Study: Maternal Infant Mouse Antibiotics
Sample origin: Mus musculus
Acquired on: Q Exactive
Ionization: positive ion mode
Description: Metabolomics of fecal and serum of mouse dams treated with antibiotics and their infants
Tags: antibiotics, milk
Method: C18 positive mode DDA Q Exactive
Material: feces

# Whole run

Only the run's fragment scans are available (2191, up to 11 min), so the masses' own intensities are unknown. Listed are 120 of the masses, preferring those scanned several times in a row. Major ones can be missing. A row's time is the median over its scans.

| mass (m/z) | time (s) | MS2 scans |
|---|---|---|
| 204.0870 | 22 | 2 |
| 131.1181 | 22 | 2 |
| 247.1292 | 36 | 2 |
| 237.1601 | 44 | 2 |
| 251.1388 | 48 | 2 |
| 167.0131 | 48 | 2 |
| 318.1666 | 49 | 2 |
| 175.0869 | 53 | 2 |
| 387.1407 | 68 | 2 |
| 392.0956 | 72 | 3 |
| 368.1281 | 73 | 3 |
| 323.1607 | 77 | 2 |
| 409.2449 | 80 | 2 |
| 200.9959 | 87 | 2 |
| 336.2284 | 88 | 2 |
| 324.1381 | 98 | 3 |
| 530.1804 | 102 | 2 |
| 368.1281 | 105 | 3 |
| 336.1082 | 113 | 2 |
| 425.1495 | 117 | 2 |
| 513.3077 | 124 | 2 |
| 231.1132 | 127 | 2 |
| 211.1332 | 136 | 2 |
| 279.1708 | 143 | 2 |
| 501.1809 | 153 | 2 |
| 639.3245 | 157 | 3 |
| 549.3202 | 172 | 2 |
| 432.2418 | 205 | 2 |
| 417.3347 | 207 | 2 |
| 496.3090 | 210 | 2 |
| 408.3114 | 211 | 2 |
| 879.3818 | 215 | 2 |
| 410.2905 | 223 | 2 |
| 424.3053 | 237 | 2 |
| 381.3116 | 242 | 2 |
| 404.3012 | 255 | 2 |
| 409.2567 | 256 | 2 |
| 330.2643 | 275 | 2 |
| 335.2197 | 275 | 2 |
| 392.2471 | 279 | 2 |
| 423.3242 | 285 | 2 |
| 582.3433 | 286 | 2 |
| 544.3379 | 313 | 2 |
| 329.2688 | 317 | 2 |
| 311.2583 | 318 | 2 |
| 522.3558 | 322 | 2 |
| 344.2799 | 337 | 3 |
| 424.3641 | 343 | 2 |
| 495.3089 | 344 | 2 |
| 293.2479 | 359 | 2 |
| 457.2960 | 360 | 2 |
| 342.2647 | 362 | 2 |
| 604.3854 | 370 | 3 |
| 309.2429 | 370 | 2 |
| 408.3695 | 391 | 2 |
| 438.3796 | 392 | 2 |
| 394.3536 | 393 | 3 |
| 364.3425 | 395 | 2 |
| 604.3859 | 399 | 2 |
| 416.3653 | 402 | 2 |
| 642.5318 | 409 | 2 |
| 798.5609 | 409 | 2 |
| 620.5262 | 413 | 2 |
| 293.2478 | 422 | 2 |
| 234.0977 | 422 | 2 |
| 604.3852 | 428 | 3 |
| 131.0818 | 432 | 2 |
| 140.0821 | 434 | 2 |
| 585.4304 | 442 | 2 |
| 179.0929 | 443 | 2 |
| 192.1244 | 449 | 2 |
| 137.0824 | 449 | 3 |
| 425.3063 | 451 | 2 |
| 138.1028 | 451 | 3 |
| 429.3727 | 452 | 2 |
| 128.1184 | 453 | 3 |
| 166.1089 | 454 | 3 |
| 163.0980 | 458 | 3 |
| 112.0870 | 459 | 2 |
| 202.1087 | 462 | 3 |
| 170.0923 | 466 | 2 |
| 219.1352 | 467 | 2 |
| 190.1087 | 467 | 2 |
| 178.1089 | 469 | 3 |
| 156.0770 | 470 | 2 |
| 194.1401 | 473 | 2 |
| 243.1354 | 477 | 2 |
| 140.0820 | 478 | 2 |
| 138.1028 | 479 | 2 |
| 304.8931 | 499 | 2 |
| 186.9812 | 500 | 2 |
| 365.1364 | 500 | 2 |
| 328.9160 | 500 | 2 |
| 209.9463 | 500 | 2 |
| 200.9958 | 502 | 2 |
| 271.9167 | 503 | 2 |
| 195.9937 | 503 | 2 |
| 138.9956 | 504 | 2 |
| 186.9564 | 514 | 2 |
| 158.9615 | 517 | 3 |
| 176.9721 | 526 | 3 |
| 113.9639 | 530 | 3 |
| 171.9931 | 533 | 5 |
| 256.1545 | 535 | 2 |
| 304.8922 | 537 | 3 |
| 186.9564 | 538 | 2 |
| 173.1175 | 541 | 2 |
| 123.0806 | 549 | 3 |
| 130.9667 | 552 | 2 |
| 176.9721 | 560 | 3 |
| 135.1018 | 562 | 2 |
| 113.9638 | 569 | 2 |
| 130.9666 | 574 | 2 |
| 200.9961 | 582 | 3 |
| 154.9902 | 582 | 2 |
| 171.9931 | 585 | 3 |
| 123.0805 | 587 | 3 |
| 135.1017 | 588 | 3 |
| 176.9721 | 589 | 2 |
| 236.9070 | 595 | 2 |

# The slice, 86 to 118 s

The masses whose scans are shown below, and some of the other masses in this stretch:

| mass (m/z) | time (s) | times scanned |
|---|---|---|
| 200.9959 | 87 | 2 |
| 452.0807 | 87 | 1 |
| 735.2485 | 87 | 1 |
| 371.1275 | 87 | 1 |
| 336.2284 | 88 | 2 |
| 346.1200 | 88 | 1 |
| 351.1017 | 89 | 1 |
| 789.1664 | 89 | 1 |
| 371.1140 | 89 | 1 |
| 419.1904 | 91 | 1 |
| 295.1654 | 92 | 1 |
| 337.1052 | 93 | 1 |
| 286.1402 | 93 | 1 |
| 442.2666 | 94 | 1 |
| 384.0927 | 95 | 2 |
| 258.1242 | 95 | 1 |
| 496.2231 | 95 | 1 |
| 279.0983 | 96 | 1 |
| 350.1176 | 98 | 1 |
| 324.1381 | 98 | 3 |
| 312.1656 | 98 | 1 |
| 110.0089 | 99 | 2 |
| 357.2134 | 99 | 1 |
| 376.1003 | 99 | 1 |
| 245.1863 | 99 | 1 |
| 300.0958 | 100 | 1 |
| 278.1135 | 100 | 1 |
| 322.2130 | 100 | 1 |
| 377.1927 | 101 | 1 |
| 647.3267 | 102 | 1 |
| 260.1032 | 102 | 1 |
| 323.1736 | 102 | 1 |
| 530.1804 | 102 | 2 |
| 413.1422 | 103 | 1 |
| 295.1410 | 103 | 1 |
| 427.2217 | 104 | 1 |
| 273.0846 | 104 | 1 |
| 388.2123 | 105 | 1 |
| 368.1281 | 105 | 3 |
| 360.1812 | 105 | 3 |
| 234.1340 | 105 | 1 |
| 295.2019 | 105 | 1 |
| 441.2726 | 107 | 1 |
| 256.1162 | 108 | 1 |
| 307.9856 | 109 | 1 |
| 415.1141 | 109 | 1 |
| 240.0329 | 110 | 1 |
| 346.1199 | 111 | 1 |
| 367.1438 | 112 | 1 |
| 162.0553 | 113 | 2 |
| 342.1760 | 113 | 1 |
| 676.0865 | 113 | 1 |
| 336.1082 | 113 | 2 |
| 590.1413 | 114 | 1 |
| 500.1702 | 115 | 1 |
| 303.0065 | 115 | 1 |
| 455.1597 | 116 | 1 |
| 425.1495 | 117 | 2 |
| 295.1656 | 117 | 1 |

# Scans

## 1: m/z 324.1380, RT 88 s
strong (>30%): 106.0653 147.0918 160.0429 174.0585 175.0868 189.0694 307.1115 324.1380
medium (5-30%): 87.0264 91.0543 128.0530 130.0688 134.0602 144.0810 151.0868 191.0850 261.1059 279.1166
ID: Fragments: 307.1115 C15H19N2O3S+, 175.0868 C10H11N2O+, 174.0585 C7H12NO2S+, 106.0653 C7H8N+. Composition C15H22N3O3S+; not identified further.

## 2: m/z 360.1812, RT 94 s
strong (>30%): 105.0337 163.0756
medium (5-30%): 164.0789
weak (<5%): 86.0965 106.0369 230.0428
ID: Peaks explained: 163.0756 C10H11O2+, 105.0337 C7H5O+. [M+NH4]+ of C20H22O5; best candidate, uncertain: Di(propylene glycol) dibenzoate, CC(COCC(C)OC(=O)c1ccccc1)OC(=O)c1ccccc1.
Ranked candidates for C20H22O5 [M+NH4]+: Di(propylene glycol) dibenzoate, CC(COCC(C)OC(=O)c1ccccc1)OC(=O)c1ccccc1, p=63%; 2-(2-benzoyloxypropoxy)propyl benzoate, CC(COC(=O)c1ccccc1)OCC(C)OC(=O)c1ccccc1, p=14%; 2-(1-benzoyloxypropan-2-yloxy)propyl benzoate, CC(COC(=O)c1ccccc1)OC(C)COC(=O)c1ccccc1, p=6%; 3-(3-benzoyloxypropoxy)propyl benzoate, O=C(OCCCOCCCOC(=O)c1ccccc1)c1ccccc1, p=4%; something else, p=13%

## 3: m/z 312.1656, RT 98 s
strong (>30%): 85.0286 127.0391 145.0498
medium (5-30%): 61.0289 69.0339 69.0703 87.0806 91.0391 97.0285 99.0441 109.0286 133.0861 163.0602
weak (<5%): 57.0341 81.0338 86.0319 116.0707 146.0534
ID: Peaks explained: 145.0498 C6H9O4+, 127.0391 C6H7O3+, 97.0285 C5H5O2+, 87.0806 C5H11O+, 85.0286 C4H5O2+, 69.0703 C5H9+. Ion C12H26NO8+, likely [M+NH4]+ of C12H22O8; structure open.

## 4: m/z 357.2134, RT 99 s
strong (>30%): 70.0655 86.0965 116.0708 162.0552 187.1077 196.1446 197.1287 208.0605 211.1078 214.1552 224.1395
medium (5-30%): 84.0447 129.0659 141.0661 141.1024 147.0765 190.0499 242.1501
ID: Fragments: 211.1078 C10H15N2O3+, 197.1287 C10H17N2O2+, 196.1446 C10H18N3O+, 187.1077 C8H15N2O3+, 116.0708 C5H10NO2+, 70.0655 C4H8N+. Ion C16H29N4O5+, likely [M+H]+ of C16H28N4O5; structure open.
Ranked candidates for C16H28N4O5 [M+H]+: Gln-Leu-Pro, CC(C)CC(NC(=O)C(N)CCC(N)=O)C(=O)N1CCCC1C(=O)O, p=8%; Gln-Ile-Pro, CCC(C)C(NC(=O)C(N)CCC(N)=O)C(=O)N1CCCC1C(=O)O, p=6%; something else, p=86%

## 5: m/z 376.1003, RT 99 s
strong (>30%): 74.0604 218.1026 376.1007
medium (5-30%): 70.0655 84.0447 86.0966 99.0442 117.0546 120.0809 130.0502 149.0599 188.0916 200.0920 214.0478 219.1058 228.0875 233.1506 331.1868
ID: Losses from the precursor: C6H10O5 to 214.0478. Low-mass fragments fit 130.0502 C5H8NO3+, 117.0546 C5H9O3+, 99.0442 C5H7O2+, 86.0966 C5H12N+, 74.0604 C3H8NO+. Ranked ion formulas (unconfirmed): C14H22N3O5S2+ 0.20; C16H19NNaO8+ 0.17; C13H23KNO9+ 0.10.

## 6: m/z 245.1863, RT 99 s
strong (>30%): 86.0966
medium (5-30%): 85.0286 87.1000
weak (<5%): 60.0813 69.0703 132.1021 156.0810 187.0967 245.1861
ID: Assigned product ions: 86.0966 C5H12N+, 85.0286 C4H5O2+, 69.0703 C5H9+. Tentatively Leucylleucine, CC(C)CC(N)C(=O)NC(CC(C)C)C(=O)O or a related isomer (C12H24N2O3, [M+H]+). Class: Carboxylic acids and derivatives.

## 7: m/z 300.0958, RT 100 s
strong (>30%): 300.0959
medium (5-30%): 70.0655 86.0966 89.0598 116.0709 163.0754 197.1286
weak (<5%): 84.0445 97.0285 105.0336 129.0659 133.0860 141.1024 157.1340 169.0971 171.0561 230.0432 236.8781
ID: Ion C13H15N3NaO4+, likely [M+Na]+ of C13H15N3O4; structure open. This ion alone may not settle the call.

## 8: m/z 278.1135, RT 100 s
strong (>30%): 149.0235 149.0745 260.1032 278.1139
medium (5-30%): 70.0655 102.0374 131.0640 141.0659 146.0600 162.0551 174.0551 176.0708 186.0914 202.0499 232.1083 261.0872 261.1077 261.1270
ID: Comes out with scan 7, and together they fit one molecule, C13H15N3O4, as [M+Na]+ there and [M+H]+ here. The ion is then C13H16N3O4+.

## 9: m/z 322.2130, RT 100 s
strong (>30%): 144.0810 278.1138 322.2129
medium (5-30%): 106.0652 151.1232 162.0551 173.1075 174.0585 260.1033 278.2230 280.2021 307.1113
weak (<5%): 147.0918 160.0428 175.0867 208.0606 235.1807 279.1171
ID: Losses from the precursor: C2H2O to 280.2021, CO2 to 278.2230. Best ion formula, uncertain: C17H28N3O3+. This scan alone may not settle the call.
Ranked candidates for C17H27N3O3 [M+H]+: CC(=O)NC(CCCCNCCCCc1cccnc1)C(=O)O (in silico), p=12%; something else, p=88%

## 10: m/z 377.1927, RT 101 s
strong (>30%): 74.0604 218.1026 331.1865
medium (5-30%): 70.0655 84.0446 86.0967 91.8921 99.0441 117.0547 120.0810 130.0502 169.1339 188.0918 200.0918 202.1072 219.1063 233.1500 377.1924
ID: Assigned ions: 331.1865 C15H27N2O6+, 218.1026 C9H16NO5+, 117.0547 C5H9O3+, 74.0604 C3H8NO+. Ion C16H29N2O8+, likely [M+H]+ of C16H28N2O8; structure open.

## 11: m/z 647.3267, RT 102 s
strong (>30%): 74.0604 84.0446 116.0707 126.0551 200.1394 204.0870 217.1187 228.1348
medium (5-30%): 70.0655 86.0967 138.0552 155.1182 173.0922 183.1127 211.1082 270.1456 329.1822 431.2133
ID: Assigned ions: 228.1348 C10H18N3O3+, 217.1187 C9H17N2O4+, 126.0551 C6H8NO2+, 116.0707 C5H10NO2+. Ion C27H47N6O12+, likely [M+H]+ of C27H46N6O12; structure open. Class: Carboxylic acids and derivatives.
Ranked candidates for C27H46N6O12 [M+H]+: CC(=O)NC1C(NC(=O)CC(N)C(=O)NC(CC(C)C)C(=O)NC(C(=O)N2CCCC2C(=O)O)C(C)O)OC(CO)C(O)C1O (in silico), p=9%; CC(=O)NC1C(OC(C)C(NC(=O)C(CC(C)C)NC(=O)C(N)CC(N)=O)C(=O)N2CCCC2C(=O)O)OC(CO)C(O)C1O (in silico), p=3%; something else, p=88%

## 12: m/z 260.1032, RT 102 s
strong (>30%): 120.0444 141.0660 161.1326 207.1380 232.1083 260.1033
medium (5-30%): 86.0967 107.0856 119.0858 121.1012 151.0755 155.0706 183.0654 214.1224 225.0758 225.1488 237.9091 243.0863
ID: Losses from the precursor: CO to 232.1083. Composition C13H14N3O3+; not identified further. This scan alone may not settle the call.

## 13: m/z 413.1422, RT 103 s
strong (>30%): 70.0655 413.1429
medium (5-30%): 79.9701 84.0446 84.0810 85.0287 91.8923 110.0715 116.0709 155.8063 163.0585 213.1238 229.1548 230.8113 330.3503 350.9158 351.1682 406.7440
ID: [M+H]+ of C15H20N6O8; best candidate, uncertain: N6-Threonylcarbamoyladenosine, CC(O)C(NC(=O)Nc1ncnc2c1ncn2C1OC(CO)C(O)C1O)C(=O)O. This scan alone may not settle the call.
Ranked candidates for C15H20N6O8 [M+H]+: N6-Threonylcarbamoyladenosine, CC(O)C(NC(=O)Nc1ncnc2c1ncn2C1OC(CO)C(O)C1O)C(=O)O, p=68%; something else, p=32%

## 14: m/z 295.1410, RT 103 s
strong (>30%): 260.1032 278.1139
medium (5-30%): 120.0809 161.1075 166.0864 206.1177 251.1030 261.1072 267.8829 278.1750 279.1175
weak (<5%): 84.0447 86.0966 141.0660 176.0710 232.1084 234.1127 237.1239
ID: Appears at about the same time as scan 7, and together they fit one molecule, C13H15N3O4, as [M+Na]+ there and [M+NH4]+ here. That would make the ion C13H19N4O4+.

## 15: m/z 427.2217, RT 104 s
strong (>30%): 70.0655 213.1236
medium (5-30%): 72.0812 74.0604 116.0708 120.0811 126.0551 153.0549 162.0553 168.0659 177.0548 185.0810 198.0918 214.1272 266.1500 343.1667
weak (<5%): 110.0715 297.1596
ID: Low-mass fragments fit 126.0551 C6H8NO2+, 120.0811 C8H10N+, 116.0708 C5H10NO2+, 74.0604 C3H8NO+, 70.0655 C4H8N+.

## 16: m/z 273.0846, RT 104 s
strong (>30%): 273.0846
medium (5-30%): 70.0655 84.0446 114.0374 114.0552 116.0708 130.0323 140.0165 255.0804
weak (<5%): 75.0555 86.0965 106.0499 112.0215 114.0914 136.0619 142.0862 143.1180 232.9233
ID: Ion C12H14N2NaO4+, likely [M+Na]+ of C12H14N2O4; structure open. This ion alone may not settle the call.

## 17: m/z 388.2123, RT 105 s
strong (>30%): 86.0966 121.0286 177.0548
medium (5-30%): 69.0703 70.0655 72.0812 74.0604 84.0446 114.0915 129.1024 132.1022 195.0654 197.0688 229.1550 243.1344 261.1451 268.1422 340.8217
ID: Best ion formula, uncertain: C22H30NO5+. This scan alone may not settle the call.

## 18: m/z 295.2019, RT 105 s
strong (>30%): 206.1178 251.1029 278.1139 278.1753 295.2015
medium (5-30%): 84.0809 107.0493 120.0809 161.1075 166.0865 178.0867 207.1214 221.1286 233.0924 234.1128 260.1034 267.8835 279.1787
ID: Losses from the precursor: NH3 to 278.1753. Assigned ions: 278.1753 C16H24NO3+, 206.1178 C12H16NO2+, 178.0867 C10H12NO2+, 161.1075 C10H13N2+, 120.0809 C8H10N+, 107.0493 C7H7O+. Composition C16H27N2O3+; not identified further.

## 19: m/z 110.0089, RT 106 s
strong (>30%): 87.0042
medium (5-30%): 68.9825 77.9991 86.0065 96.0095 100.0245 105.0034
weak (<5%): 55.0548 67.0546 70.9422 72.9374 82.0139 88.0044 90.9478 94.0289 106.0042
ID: Likely magnesium adduct ion: MgC3H4NO2+.

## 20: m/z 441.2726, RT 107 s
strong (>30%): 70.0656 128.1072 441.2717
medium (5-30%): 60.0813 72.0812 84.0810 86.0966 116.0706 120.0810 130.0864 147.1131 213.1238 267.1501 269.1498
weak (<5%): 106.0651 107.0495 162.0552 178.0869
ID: Low-mass fragments fit 128.1072 C7H14NO+, 120.0810 C8H10N+, 86.0966 C5H12N+, 70.0656 C4H8N+, 60.0813 C3H10N+. Ranked ion formulas (unconfirmed): C19H42N2O7P+ 0.09.

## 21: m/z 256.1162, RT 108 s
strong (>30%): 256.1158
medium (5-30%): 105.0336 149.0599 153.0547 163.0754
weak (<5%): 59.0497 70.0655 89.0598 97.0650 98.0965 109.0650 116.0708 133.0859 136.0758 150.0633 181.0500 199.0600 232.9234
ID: Best ion formula, uncertain: C10H19NNaO5+. This ion alone may not settle the call.

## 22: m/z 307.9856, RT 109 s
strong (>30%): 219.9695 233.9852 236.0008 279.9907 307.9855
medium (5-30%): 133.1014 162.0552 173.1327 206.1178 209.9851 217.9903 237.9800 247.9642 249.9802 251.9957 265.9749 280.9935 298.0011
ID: Likely metal adduct ion.

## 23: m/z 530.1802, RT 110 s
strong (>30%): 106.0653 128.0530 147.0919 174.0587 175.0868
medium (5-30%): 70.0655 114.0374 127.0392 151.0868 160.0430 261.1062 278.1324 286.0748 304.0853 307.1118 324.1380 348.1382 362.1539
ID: Ion C22H32N3O10S+, likely [M+H]+ of C22H31N3O10S; structure open. This scan alone may not settle the call.
Ranked candidates for C22H31N3O10S [M+H]+: CC1(C)SC(C(NC(=O)C(N)c2ccccc2)C(=O)OC2OC(CO)C(O)C(O)C2O)NC1C(=O)O (in silico), p=15%; something else, p=85%

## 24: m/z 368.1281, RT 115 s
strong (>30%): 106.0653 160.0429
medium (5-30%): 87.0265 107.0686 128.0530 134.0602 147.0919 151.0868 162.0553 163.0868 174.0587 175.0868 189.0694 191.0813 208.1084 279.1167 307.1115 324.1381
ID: Losses from the precursor: CO2 to 324.1381. Tentatively CC1(C)SC(C(NC(=O)C(N)c2ccccc2)C(=O)O)NC1C(=O)O or a related isomer (C16H21N3O5S, [M+H]+).

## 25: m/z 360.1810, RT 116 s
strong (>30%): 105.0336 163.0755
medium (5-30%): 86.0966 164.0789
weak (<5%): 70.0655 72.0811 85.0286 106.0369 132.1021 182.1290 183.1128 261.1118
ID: Peaks explained: 163.0755 C10H11O2+, 105.0336 C7H5O+. [M+NH4]+ of C20H22O5; best candidate, uncertain: Di(propylene glycol) dibenzoate, CC(COCC(C)OC(=O)c1ccccc1)OC(=O)c1ccccc1. Class: Benzene and substituted derivatives.
Ranked candidates for C20H22O5 [M+NH4]+: Di(propylene glycol) dibenzoate, CC(COCC(C)OC(=O)c1ccccc1)OC(=O)c1ccccc1, p=62%; 2-(2-benzoyloxypropoxy)propyl benzoate, CC(COC(=O)c1ccccc1)OCC(C)OC(=O)c1ccccc1, p=14%; 2-(1-benzoyloxypropan-2-yloxy)propyl benzoate, CC(COC(=O)c1ccccc1)OC(C)COC(=O)c1ccccc1, p=6%; 3-(3-benzoyloxypropoxy)propyl benzoate, O=C(OCCCOCCCOC(=O)c1ccccc1)c1ccccc1, p=4%; something else, p=14%

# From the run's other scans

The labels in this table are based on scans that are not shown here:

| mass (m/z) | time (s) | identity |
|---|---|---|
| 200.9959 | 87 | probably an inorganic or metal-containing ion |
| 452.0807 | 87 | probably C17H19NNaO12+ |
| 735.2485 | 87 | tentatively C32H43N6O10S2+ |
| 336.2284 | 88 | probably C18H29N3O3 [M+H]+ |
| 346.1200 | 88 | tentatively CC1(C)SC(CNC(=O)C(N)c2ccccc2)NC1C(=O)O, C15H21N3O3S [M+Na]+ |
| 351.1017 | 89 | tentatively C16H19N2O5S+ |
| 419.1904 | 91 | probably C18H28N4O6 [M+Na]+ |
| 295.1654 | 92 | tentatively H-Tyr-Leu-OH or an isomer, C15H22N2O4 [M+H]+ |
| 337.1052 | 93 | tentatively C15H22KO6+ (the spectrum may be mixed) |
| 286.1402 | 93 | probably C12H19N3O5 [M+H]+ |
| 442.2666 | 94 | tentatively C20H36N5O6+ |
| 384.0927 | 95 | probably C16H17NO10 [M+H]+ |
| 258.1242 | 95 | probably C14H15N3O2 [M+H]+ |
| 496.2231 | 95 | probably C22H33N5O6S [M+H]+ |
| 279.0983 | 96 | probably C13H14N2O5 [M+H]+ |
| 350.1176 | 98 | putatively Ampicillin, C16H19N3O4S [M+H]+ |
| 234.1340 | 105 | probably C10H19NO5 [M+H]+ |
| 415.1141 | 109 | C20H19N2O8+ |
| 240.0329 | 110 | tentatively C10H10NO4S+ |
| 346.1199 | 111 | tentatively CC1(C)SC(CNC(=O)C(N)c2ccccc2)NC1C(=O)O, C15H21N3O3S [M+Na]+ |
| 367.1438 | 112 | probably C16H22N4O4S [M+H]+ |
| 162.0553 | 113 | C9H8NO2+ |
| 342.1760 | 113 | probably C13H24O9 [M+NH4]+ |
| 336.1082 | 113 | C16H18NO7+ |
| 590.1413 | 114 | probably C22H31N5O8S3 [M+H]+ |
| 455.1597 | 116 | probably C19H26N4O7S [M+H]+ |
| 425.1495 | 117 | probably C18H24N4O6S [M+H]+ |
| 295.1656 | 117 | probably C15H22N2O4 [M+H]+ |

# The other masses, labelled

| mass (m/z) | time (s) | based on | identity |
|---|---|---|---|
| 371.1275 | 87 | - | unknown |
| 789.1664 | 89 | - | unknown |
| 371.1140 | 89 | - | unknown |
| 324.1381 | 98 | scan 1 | C15H22N3O3S+ |
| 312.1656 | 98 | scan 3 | probably C12H22O8 [M+NH4]+ |
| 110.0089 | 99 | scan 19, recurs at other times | probably a magnesium adduct ion (perhaps background, or a peak's tail) |
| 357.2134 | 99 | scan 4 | probably C16H28N4O5 [M+H]+ |
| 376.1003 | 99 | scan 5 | unknown |
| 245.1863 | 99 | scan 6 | tentatively Leucylleucine or an isomer, C12H24N2O3 [M+H]+ |
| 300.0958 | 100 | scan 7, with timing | probably [M+Na]+ of the molecule that gives 278.1135 (C13H15N3O4) |
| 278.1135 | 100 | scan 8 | probably C13H15N3O4 [M+H]+ |
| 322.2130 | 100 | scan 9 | tentatively C17H28N3O3+ |
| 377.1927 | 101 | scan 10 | probably C16H28N2O8 [M+H]+ |
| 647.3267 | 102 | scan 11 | probably C27H46N6O12 [M+H]+ |
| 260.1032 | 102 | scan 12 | probably C13H14N3O3+ |
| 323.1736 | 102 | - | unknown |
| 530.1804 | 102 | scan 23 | probably C22H31N3O10S [M+H]+ |
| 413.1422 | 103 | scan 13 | tentatively N6-Threonylcarbamoyladenosine, C15H20N6O8 [M+H]+ |
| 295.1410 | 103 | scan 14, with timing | probably [M+NH4]+ of the molecule that gives 278.1135 (C13H15N3O4) |
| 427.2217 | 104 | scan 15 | unknown |
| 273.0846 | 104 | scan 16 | probably C12H14N2O4 [M+Na]+ |
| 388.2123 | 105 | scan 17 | tentatively C22H30NO5+ |
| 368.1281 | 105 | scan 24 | tentatively CC1(C)SC(C(NC(=O)C(N)c2ccccc2)C(=O)O)NC1C(=O)O or an isomer, C16H21N3O5S [M+H]+ |
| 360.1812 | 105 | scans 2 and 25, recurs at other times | tentatively Di(propylene glycol) dibenzoate, C20H22O5 [M+NH4]+, usually a lab contaminant (perhaps background, or a peak's tail) |
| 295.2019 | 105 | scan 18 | probably C16H27N2O3+ |
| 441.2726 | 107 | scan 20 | unknown |
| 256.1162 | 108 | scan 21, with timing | probably [M+Na]+ of the molecule that gives 234.1340 (C10H19NO5) |
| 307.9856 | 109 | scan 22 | probably a metal adduct ion |
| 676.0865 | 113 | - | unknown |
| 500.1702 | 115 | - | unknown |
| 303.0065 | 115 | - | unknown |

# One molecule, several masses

- At 100 s, 3 masses probably come from one molecule, C13H15N3O4: 278.1135 [M+H]+, 300.0958 [M+Na]+ and 295.1410 [M+NH4]+.
- At 105 s, 2 masses probably come from one molecule, C10H19NO5: 234.1340 [M+H]+ and 256.1162 [M+Na]+.